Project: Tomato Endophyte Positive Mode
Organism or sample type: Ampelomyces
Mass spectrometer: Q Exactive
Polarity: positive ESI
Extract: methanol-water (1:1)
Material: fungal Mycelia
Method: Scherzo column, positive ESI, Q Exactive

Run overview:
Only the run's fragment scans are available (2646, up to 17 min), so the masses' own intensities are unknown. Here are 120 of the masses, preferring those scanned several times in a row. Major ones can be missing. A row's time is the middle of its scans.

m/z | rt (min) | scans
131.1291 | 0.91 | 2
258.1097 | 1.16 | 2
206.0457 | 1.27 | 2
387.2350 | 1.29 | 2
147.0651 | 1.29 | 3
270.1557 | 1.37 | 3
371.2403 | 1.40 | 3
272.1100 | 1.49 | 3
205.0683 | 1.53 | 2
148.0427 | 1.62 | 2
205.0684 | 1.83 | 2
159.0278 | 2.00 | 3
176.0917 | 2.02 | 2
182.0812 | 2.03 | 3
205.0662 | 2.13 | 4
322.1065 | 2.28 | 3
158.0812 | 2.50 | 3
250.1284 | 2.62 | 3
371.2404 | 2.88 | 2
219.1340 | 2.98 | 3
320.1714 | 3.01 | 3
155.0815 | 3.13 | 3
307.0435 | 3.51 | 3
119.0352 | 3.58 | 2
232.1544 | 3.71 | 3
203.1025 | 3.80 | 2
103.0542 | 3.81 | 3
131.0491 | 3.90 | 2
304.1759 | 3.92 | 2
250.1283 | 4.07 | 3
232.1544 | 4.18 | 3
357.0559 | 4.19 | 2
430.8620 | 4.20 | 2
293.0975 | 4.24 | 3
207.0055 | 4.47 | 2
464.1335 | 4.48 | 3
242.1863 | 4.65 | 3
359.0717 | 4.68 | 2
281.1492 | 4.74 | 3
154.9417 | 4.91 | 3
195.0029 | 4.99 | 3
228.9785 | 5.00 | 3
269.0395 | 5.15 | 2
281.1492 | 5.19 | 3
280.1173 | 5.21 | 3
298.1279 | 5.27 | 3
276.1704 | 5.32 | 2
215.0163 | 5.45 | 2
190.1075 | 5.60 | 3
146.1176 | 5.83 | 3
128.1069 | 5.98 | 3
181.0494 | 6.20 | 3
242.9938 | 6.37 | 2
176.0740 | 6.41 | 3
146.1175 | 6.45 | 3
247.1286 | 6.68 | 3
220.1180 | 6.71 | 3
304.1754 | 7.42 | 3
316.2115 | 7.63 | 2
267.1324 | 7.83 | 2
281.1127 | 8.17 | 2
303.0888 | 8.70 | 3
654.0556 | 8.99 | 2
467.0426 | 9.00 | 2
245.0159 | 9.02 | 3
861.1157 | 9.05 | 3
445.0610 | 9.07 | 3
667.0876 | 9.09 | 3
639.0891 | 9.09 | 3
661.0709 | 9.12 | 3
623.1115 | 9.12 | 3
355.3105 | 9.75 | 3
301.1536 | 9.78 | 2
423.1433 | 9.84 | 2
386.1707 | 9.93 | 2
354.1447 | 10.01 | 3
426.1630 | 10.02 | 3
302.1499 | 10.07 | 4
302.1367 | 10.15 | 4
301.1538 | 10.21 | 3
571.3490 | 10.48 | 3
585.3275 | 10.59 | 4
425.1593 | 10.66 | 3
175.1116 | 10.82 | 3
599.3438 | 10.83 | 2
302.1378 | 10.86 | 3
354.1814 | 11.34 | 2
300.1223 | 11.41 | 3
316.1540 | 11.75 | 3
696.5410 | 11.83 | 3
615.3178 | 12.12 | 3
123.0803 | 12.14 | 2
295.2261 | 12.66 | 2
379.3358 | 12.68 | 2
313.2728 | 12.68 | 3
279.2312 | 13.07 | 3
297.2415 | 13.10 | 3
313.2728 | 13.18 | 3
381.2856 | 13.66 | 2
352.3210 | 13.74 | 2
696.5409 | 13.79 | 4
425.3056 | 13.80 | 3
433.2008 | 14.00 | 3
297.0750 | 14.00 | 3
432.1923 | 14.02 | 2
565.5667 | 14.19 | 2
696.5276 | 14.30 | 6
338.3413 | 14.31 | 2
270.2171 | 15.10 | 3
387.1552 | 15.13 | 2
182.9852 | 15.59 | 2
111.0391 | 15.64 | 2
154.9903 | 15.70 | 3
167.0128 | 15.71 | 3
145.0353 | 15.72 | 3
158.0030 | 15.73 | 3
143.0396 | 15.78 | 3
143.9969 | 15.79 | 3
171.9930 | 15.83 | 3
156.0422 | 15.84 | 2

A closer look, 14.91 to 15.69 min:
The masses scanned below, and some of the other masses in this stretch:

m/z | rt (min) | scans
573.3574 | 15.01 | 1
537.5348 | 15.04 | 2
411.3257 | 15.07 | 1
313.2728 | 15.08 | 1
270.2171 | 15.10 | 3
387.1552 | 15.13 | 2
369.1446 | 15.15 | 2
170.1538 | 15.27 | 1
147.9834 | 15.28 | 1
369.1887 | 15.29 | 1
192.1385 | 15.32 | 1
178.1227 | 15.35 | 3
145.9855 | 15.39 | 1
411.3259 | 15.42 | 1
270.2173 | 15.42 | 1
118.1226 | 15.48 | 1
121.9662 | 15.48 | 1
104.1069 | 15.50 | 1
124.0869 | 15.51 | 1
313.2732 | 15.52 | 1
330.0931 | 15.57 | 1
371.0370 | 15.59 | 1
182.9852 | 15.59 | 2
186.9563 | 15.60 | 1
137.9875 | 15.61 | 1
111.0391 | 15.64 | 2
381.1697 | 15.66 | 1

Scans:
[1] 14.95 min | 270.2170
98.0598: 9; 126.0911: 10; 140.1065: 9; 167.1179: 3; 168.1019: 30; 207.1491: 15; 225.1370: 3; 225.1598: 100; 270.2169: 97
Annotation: C14H28N3O2+; most likely C14H27N3O2 as [M+H]+. No structure assigned. Confidence 0.90.
Peak assignments:
98.0598 = C5H8NO+
126.0911 = C7H12NO+
140.1065 = C8H14NO+
168.1019 = C9H14NO2+
207.1491 = C12H19N2O+
225.1598 = C12H21N2O2+ (C2H7N lost)
270.2169 = C14H28N3O2+ precursor

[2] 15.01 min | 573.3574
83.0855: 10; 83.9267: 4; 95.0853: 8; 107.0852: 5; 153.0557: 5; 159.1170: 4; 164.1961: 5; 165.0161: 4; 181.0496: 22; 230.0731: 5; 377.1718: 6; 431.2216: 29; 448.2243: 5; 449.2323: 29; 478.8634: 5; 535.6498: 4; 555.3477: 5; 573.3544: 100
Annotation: Losses from the precursor: H2O to 555.3477. Low-mass fragments fit 159.1170 C12H15+, 107.0852 C8H11+, 95.0853 C7H11+, 83.0855 C6H11+.

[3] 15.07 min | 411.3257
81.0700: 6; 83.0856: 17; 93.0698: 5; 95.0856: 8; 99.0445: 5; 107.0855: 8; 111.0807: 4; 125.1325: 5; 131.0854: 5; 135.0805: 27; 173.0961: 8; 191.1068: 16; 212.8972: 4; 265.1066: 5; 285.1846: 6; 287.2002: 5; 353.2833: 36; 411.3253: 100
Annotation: The ion is C28H43O2+. Confidence 1.00.
Peak assignments:
81.0700 = C6H9+
83.0856 = C6H11+
93.0698 = C7H9+
95.0856 = C7H11+
99.0445 = C5H7O2+
107.0855 = C8H11+
111.0807 = C7H11O+
125.1325 = C9H17+
131.0854 = C10H11+
135.0805 = C9H11O+
173.0961 = C12H13O+
191.1068 = C12H15O2+
285.1846 = C19H25O2+
287.2002 = C19H27O2+
353.2833 = C25H37O+ (C3H6O lost)
411.3253 = C28H43O2+ precursor
Possible structures for C28H42O2 [M+H]+ (probability):
8% C=C(CCC(C)C1CCC2C(CCc3cc(O)ccc3C)C(=O)CCC12C)C(C)C
3% COc1ccc(C)c(CCC2C(=O)CCC3(C)C(C(C)CCC=C(C)C)CCC23)c1 (in silico)
89% none of these

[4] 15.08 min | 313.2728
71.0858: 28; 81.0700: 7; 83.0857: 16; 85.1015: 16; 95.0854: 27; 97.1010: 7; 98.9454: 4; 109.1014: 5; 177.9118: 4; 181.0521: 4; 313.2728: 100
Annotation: The ion is C19H37O3+. Confidence 1.00.
Peak assignments:
71.0858 = C5H11+
81.0700 = C6H9+
83.0857 = C6H11+
85.1015 = C6H13+
95.0854 = C7H11+
97.1010 = C7H13+
109.1014 = C8H13+
313.2728 = C19H37O3+ precursor

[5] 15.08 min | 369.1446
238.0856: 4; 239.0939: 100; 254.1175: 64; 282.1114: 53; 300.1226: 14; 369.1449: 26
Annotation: Tentative composition C20H21N2O5+. This ion alone may not settle the call. Confidence 0.84.
Peak assignments:
239.0939 = C15H13NO2+•
254.1175 = C16H16NO2+
282.1114 = C17H16NO3+ (C3H5NO2 lost)
300.1226 = C17H18NO4+ (C3H3NO lost)
369.1449 = C20H21N2O5+ precursor

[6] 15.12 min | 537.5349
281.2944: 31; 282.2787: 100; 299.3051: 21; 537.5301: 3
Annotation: [M+H]+ of C34H68N2O2; probably N-[2-(hexadecanoylamino)ethyl]hexadecanamide, CCCCCCCCCCCCCCCC(=O)NCCNC(=O)CCCCCCCCCCCCCCC or a near isomer. Confidence 0.73. Class: Fatty Acyls.
Peak assignments:
281.2944 = C18H37N2+
282.2787 = C18H36NO+
299.3051 = C18H39N2O+
537.5301 = C34H69N2O2+ precursor

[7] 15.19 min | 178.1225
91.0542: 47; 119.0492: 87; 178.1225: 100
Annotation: The ion is C11H16NO+. Confidence 1.00.
Peak assignments:
91.0542 = C7H7+ (C4H9NO lost)
119.0492 = C8H7O+ (C3H9N lost)
178.1225 = C11H16NO+ precursor
Possible structures for C11H16NO [M]+ (probability):
28% trimethyl(phenacyl)azanium, C[N+](C)(C)CC(=O)c1ccccc1
18% (2-formylphenyl)methyl-trimethylazanium, C[N+](C)(C)Cc1ccccc1C=O
13% [(E)-2-(4-hydroxyphenyl)ethenyl]-trimethylazanium, C[N+](C)(C)C=Cc1ccc(O)cc1
5% trimethyl-(4-methylbenzoyl)azanium, Cc1ccc(C(=O)[N+](C)(C)C)cc1
36% none of these

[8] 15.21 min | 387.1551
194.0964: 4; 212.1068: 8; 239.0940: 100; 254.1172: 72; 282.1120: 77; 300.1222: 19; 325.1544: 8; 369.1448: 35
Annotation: Tentative composition C20H23N2O6+. Confidence 0.87.
Peak assignments:
212.1068 = C14H14NO+
239.0940 = C15H13NO2+•
254.1172 = C16H16NO2+
282.1120 = C17H16NO3+
300.1222 = C17H18NO4+ (C3H5NO2 lost)
325.1544 = C19H21N2O3+ (CH2O3 lost)
369.1448 = C20H21N2O5+ (H2O lost)

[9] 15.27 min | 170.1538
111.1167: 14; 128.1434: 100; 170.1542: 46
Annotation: C10H20NO+; most likely C10H19NO as [M+H]+. No structure assigned. Confidence 0.93.
Peak assignments:
111.1167 = C8H15+ (C2H5NO lost)
128.1434 = C8H18N+ (C2H2O lost)
170.1542 = C10H20NO+ precursor

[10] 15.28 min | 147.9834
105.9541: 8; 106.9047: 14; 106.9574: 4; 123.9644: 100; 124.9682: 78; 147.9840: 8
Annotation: Reads as inorganic or metal-containing ion. Confidence 0.80.

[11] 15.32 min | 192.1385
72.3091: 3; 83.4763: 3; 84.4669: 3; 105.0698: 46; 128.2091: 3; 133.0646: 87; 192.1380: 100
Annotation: The ion is C12H18NO+. Confidence 1.00.
Peak assignments:
105.0698 = C8H9+ (C4H9NO lost)
133.0646 = C9H9O+ (C3H9N lost)
192.1380 = C12H18NO+ precursor
Possible structures for C12H18NO [M]+ (probability):
39% trimethyl-[2-(4-methylphenyl)-2-oxoethyl]azanium, Cc1ccc(C(=O)C[N+](C)(C)C)cc1
61% none of these

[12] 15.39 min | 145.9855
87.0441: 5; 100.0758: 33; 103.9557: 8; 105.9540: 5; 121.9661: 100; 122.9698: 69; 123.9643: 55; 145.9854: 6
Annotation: Reads as inorganic or metal-containing ion. Confidence 0.80.

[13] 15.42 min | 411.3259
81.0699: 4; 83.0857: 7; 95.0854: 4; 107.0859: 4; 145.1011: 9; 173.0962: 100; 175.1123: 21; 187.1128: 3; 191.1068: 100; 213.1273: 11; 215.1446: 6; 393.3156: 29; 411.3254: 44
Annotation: The ion is C28H43O2+. Confidence 1.00.
Peak assignments:
83.0857 = C6H11+
107.0859 = C8H11+
145.1011 = C11H13+
173.0962 = C12H13O+
175.1123 = C12H15O+
191.1068 = C12H15O2+
213.1273 = C15H17O+
393.3156 = C28H41O+ (H2O lost)
411.3254 = C28H43O2+ precursor

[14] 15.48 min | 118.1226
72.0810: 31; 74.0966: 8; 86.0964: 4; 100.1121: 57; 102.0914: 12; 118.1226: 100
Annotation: C6H15NO, seen as [M+H]+; assigned to N,N-Diethylethanolamine, CCN(CC)CCO. Confidence 0.96.
Peak assignments:
72.0810 = C4H10N+ (C2H6O lost)
74.0966 = C4H12N+ (C2H4O lost)
86.0964 = C5H12N+ (CH4O lost)
100.1121 = C6H14N+ (H2O lost)
102.0914 = C5H12NO+ (CH4 lost)
118.1226 = C6H16NO+ precursor
Possible structures for C6H15NO [M+H]+ (probability):
96% N,N-Diethylethanolamine, CCN(CC)CCO
4% none of these

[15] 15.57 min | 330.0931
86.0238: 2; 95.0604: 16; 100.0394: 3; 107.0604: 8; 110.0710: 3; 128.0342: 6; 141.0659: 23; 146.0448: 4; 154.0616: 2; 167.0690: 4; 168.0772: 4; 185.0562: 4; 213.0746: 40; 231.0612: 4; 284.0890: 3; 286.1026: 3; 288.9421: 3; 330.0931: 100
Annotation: Tentative composition C12H16N3O8+. Confidence 0.65.
Peak assignments:
86.0238 = C3H4NO2+
95.0604 = C5H7N2+
100.0394 = C4H6NO2+
107.0604 = C6H7N2+
110.0710 = C5H8N3+
128.0342 = C5H6NO3+
141.0659 = C6H9N2O2+
146.0448 = C5H8NO4+
154.0616 = C6H8N3O2+
167.0690 = C7H9N3O2+•
168.0772 = C7H10N3O2+
185.0562 = C7H9N2O4+
213.0746 = C8H11N3O4+•
231.0612 = C8H11N2O6+ (C4H5NO2 lost)
284.0890 = C11H14N3O6+ (CH2O2 lost)
286.1026 = C11H16N3O6+ (CO2 lost)
330.0931 = C12H16N3O8+ precursor

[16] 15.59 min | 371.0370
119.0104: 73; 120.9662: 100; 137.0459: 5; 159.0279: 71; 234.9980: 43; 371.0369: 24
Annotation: [M+Na]+, C10H13N4O8P, O=P(O)(O)OCC1OC(n2cnc3c(O)ncnc32)C(O)C1O, Inosine-5'-monophosphate [level 2].
Peak assignments:
119.0104 = C5H4NaO2+
137.0459 = C5H5N4O+ (*n1cnc2c(O)ncnc21)
371.0369 = C10H13N4NaO8P+ precursor

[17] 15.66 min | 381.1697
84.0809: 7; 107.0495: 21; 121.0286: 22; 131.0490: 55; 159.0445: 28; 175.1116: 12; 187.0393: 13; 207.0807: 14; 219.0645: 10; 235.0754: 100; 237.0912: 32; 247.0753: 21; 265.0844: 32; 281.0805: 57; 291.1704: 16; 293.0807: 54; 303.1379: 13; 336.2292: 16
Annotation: C23H25O5+; most likely C23H24O5 as [M+H]+. No structure assigned. Confidence 0.77.
Peak assignments:
107.0495 = C7H7O+
121.0286 = C7H5O2+
131.0490 = C9H7O+
159.0445 = C10H7O2+
175.1116 = C12H15O+
187.0393 = C11H7O3+
207.0807 = C15H11O+
219.0645 = C12H11O4+
235.0754 = C16H11O2+
237.0912 = C16H13O2+
247.0753 = C17H11O2+
281.0805 = C17H13O4+
293.0807 = C18H13O4+ (C5H12O lost)
303.1379 = C21H19O2+ (C2H6O3 lost)
Possible structures for C23H24O5 [M+H]+ (probability):
21% 4-Demethoxycarbonyl-2-O-methylbutyrolactone I, COC1=C(c2ccc(O)cc2)C(Cc2ccc(O)c(CC=C(C)C)c2)OC1=O
17% asperteretone B, COC1OC(=O)C(c2ccc(O)cc2)=C1Cc1ccc(O)c(CC=C(C)C)c1
16% asperteretal D, COC1OC(=O)C(Cc2ccc(O)c(CC=C(C)C)c2)=C1c1ccc(O)cc1
6% asperteretone D, COC1OC(=O)C(c2ccc(O)cc2)=C1Cc1ccc2c(c1)CCC(C)(C)O2
40% none of these

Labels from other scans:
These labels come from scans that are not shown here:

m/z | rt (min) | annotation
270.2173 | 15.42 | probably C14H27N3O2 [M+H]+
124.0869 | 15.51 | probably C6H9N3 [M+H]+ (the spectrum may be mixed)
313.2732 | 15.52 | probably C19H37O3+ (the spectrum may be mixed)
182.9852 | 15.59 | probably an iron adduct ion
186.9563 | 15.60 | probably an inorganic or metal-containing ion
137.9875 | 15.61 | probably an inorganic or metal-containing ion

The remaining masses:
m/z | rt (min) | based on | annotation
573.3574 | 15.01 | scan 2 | unlabelled
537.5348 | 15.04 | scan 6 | likely N-[2-(hexadecanoylamino)ethyl]hexadecanamide or an isomer, C34H68N2O2 [M+H]+, usually a lab contaminant
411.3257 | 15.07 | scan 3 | C28H43O2+
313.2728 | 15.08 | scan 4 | C19H37O3+
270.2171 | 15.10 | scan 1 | probably C14H27N3O2 [M+H]+
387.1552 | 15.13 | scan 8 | tentatively C20H23N2O6+
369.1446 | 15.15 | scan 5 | tentatively C20H21N2O5+
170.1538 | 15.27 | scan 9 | probably C10H19NO [M+H]+
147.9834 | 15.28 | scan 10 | probably an inorganic or metal-containing ion
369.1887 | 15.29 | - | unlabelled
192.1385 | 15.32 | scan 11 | C12H18NO+
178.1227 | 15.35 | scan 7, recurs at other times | C11H16NO+ (perhaps background, or a peak's tail)
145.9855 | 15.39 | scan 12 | probably an inorganic or metal-containing ion
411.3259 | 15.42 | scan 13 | C28H43O2+
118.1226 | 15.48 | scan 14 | N,N-Diethylethanolamine, C6H15NO [M+H]+, usually a lab contaminant
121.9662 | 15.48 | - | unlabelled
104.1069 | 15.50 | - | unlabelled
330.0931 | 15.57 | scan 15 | tentatively C12H16N3O8+
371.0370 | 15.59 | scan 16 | putatively Inosine-5'-monophosphate, C10H13N4O8P [M+Na]+
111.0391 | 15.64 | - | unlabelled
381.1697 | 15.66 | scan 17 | probably C23H24O5 [M+H]+